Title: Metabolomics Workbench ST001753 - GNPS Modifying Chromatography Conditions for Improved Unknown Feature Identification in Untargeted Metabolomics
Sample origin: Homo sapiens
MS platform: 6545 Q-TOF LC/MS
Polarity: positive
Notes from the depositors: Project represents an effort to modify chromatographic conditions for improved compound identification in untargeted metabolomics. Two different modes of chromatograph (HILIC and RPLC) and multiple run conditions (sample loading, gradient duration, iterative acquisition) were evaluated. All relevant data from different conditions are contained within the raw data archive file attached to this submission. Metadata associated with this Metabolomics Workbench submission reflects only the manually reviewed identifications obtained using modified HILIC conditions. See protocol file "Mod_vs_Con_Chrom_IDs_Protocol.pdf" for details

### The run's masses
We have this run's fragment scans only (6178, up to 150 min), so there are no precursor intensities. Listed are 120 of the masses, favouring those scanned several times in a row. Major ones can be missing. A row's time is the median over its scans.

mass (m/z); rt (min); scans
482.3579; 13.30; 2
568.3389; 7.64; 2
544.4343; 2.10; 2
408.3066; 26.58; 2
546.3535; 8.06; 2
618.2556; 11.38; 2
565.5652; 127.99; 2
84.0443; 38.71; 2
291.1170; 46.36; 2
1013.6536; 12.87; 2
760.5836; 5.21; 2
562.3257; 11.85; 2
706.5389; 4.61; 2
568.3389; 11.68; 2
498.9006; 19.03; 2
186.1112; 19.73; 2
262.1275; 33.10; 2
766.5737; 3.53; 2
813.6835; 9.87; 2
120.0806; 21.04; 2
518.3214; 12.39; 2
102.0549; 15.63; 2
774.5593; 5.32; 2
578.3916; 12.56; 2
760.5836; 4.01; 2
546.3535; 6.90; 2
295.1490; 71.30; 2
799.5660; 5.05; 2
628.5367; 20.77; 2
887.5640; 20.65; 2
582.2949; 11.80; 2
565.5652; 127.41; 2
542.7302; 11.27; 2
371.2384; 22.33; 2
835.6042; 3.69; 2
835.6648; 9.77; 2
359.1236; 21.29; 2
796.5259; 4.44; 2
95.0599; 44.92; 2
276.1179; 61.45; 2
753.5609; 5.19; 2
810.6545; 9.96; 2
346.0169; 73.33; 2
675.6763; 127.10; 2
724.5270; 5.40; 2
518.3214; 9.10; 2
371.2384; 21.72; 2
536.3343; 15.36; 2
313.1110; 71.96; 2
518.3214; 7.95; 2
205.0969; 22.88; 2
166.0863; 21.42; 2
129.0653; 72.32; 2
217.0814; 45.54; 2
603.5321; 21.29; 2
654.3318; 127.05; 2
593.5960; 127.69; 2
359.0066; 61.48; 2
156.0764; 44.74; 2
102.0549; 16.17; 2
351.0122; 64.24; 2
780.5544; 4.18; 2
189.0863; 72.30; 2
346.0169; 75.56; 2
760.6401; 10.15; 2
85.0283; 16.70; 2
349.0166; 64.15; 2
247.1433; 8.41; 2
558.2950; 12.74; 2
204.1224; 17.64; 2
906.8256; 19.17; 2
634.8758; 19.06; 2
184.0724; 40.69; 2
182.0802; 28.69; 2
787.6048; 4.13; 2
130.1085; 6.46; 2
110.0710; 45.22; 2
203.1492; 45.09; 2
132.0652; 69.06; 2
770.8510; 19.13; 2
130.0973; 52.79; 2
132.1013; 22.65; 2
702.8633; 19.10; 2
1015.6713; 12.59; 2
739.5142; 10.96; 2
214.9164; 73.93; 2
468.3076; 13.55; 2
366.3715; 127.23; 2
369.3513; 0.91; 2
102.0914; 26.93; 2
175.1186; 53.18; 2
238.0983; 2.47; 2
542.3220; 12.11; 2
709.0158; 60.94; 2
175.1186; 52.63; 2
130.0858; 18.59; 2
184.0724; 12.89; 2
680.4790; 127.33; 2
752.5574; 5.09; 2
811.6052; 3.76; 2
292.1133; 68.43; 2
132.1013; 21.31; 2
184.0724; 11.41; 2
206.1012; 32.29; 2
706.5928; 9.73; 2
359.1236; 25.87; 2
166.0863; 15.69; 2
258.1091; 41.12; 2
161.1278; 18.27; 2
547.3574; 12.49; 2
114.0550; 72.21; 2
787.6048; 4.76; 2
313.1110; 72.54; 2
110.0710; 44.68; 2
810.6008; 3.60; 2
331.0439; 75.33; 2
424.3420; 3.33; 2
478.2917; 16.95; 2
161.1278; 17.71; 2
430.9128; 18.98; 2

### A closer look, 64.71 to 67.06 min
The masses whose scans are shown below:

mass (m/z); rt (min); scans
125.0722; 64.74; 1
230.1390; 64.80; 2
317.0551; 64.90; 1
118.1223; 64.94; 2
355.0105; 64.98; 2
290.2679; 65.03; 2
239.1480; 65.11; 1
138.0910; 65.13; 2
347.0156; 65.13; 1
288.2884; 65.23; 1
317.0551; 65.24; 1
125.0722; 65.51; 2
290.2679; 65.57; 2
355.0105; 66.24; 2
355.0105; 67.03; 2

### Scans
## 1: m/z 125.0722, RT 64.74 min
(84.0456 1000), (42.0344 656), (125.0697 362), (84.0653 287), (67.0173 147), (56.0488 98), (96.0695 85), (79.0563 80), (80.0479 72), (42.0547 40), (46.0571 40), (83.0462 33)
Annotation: Low-mass fragments fit 56.0488 C3H6N+, 42.0344 C2H4N+.

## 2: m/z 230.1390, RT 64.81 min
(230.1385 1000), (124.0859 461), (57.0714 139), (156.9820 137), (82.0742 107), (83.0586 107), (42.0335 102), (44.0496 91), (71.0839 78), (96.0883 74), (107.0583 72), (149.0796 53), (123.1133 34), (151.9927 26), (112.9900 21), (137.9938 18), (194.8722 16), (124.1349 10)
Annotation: Ion formula C12H16N5+; adduct and structure open. This scan alone may not settle the call.

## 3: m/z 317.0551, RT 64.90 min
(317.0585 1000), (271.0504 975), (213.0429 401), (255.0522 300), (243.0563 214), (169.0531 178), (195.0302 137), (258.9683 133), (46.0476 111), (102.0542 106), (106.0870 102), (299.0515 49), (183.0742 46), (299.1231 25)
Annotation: Neutral losses: CH2O2 to 271.0504, C2H2O3 to 243.0563. Low-mass fragments fit 106.0870 C4H12NO2+, 102.0542 C4H8NO2+. Formula candidates: C10H13N4O6S+, score 0.14.

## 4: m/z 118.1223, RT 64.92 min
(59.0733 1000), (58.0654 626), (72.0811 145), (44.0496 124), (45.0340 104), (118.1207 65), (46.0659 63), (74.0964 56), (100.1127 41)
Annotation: [M+H]+ of C6H15NO, probably N,N-Diethylethanolamine, CCN(CC)CCO. Confidence 0.80. Likely class: Organonitrogen compounds.
Peak assignments: 100.1127 = C6H14N+ (H2O lost) | 74.0964 = C4H12N+ (C2H4O lost) | 72.0811 = C4H10N+ (C2H6O lost) | 58.0654 = C3H8N+ (C3H8O lost) | 46.0659 = C2H8N+ (C4H8O lost) | 45.0340 = C2H5O+ (C4H11N lost) | 44.0496 = C2H6N+ (C4H10O lost)
Structure candidates for C6H15NO [M+H]+, most likely first: N,N-Diethylethanolamine, CCN(CC)CCO: 0.80 | other: 0.20

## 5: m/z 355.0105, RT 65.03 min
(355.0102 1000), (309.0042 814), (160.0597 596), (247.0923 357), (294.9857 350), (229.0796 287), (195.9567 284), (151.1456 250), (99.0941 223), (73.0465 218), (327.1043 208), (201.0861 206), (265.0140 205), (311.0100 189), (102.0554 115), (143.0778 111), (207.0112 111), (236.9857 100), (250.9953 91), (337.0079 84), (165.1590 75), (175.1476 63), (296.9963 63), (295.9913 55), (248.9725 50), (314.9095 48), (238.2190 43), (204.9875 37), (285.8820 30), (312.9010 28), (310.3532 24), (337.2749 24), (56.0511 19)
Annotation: Neutral losses: CH2O2 to 309.0042. Low-mass fragments fit 102.0554 C4H8NO2+.

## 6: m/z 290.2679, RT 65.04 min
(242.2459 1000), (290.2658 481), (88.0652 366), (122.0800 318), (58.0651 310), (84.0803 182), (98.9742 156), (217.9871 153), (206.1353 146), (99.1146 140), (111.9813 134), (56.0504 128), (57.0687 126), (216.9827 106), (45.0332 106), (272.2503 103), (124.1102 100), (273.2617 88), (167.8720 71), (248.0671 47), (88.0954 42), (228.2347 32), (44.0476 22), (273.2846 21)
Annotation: Likely formula C16H35NO3 ([M+H]+, ion C16H36NO3+). This scan alone may not settle the call. Confidence 0.71.
Peak assignments: 290.2658 = precursor | 242.2459 = C15H32NO+ (CH4O2 lost) | 122.0800 = C4H12NO3+ | 84.0803 = C5H10N+ | 58.0651 = C3H8N+ | 45.0332 = C2H5O+
Structure candidates, most likely first: hydroxyhexadecanoate, CCCCCCCCCCCCCCC(O)C(=O)O as [M+NH4]+: 0.08 | N,N-bis(2-hydroxyethyl)dodecan-1-amine oxide, CCCCCCCCCCCC[N+]([O-])(CCO)CCO as [M+H]+: 0.03 | other: 0.89

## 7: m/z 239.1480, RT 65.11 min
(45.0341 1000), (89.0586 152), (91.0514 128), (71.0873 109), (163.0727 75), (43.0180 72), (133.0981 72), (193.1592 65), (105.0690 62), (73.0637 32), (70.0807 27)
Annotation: Likely formula C10H22O6 ([M+H]+, ion C10H23O6+). Confidence 0.95.
Peak assignments: 105.0690 = C8H9+ | 89.0586 = C4H9O2+ | 45.0341 = C2H5O+ | 43.0180 = C2H3O+
Structure candidates for C10H22O6 [M+H]+, most likely first: pentaethylene glycol, OCCOCCOCCOCCOCCO: 0.49 | other: 0.51

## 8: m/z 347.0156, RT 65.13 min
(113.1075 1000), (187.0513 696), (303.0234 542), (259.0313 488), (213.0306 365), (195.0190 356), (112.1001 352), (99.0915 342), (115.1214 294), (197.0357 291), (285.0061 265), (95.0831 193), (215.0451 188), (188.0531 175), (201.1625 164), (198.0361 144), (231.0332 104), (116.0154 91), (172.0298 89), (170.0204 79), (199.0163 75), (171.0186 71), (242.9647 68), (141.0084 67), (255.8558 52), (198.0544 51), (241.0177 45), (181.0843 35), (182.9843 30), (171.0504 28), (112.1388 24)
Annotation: Low-mass fragments fit 113.1075 C6H13N2+, 99.0915 C5H11N2+.

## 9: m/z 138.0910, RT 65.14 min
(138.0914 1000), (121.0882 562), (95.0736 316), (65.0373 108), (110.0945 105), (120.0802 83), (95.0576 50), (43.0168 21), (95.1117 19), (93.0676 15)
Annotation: Likely formula C8H11NO ([M+H]+, ion C8H12NO+). Confidence 0.73.
Peak assignments: 138.0914 = precursor | 121.0882 = C8H11N+• | 120.0802 = C8H10N+ (H2O lost)
Structure candidates, most likely first: 2,4,6-Trimethylpyridine 1-oxide, Cc1cc(C)[n+]([O-])c(C)c1 as [M+H]+: 0.25 | 1-hydroxy-2,4,5-trimethylpyridin-1-ium, Cc1cc(C)[n+](O)cc1C as [M]+: 0.13 | 1-hydroxy-2,3,6-trimethylpyridin-1-ium, Cc1ccc(C)[n+](O)c1C as [M]+: 0.09 | 1-hydroxy-2,3,4-trimethylpyridin-1-ium, Cc1cc[n+](O)c(C)c1C as [M]+: 0.07 | 2,3,5-trimethyl-1-oxidopyridin-1-ium, Cc1cc(C)c(C)[n+]([O-])c1 as [M+H]+: 0.04 | other: 0.42

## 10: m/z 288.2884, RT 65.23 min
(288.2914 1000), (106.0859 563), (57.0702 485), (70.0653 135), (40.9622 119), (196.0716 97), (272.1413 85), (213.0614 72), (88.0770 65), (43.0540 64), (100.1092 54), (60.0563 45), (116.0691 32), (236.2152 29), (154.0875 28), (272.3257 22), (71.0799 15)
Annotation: Formula candidates: C17H38NO2+, score 0.53. Assuming C17H38NO2+: assigned ions: 106.0859 C4H12NO2+, 70.0653 C4H8N+, 57.0702 C4H9+, 43.0540 C3H7+.

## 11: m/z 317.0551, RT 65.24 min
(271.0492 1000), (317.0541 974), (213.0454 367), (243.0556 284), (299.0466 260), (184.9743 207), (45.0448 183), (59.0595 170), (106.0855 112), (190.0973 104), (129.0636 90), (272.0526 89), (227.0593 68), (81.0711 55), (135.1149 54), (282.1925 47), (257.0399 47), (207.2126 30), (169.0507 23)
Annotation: Neutral losses: CH2O2 to 271.0492, C2H2O3 to 243.0556. Low-mass fragments fit 106.0855 C4H12NO2+, 59.0595 C2H7N2+. Formula candidates: C13H14N2NaO4S+, score 0.10.

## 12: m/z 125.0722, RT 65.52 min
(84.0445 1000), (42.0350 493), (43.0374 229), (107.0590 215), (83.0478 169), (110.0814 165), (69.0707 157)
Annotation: Low-mass fragments fit 84.0445 C4H6NO+, 69.0707 C5H9+.

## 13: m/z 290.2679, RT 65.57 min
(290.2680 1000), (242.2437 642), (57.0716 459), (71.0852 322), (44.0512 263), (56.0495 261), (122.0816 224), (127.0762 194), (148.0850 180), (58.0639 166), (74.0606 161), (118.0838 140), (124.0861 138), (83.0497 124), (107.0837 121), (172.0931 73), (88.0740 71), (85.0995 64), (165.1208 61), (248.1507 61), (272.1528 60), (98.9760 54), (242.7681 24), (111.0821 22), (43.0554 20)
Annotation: Tentative composition C16H36NO3+.

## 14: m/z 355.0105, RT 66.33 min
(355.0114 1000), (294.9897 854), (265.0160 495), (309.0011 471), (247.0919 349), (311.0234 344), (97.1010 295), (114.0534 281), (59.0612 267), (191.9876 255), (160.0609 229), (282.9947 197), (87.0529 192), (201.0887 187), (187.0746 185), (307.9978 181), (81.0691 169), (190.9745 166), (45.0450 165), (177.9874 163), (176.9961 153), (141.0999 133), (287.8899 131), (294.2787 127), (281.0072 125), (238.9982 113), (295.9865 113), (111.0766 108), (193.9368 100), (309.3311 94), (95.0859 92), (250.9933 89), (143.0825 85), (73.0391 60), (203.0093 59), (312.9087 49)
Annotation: Neutral losses: C2H4O2 to 294.9897. Low-mass fragments fit 97.1010 C7H13+, 95.0859 C7H11+, 81.0691 C6H9+, 73.0391 C2H5N2O+, 59.0612 C2H7N2+.

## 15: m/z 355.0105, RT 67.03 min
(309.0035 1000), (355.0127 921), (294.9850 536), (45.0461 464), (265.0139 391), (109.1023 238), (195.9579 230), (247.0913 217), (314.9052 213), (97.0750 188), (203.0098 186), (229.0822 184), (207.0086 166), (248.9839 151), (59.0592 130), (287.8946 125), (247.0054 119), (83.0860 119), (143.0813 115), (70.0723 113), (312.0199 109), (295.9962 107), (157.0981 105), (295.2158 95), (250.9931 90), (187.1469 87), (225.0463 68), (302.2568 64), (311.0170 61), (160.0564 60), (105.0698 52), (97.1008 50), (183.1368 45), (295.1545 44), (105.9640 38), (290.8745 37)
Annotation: Low-mass fragments fit 143.0813 C6H11N2O2+, 105.0698 C8H9+, 83.0860 C6H11+, 59.0592 C2H7N2+.

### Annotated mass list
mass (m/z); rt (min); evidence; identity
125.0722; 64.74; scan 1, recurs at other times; unknown (perhaps background, or a peak's tail)
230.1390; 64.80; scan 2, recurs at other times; probably C12H16N5+ (perhaps background, or a peak's tail)
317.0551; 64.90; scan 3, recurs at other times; unknown (perhaps background, or a peak's tail)
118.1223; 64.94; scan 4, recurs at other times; likely N,N-Diethylethanolamine, C6H15NO [M+H]+, usually a lab contaminant (perhaps background, or a peak's tail)
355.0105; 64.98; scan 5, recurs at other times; unknown (perhaps background, or a peak's tail)
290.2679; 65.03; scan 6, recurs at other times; probably C16H35NO3 [M+H]+ (perhaps background, or a peak's tail)
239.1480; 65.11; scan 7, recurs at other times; probably C10H22O6 [M+H]+ (perhaps background, or a peak's tail)
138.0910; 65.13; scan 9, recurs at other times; probably C8H11NO [M+H]+ (perhaps background, or a peak's tail)
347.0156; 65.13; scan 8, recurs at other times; unknown (perhaps background, or a peak's tail)
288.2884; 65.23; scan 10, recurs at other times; unknown (perhaps background, or a peak's tail)
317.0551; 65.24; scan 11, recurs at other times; unknown (perhaps background, or a peak's tail)
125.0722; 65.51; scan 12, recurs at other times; unknown (perhaps background, or a peak's tail)
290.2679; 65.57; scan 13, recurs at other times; tentatively C16H36NO3+ (perhaps background, or a peak's tail)
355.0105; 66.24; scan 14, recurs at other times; unknown (perhaps background, or a peak's tail)
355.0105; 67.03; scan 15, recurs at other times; unknown (perhaps background, or a peak's tail)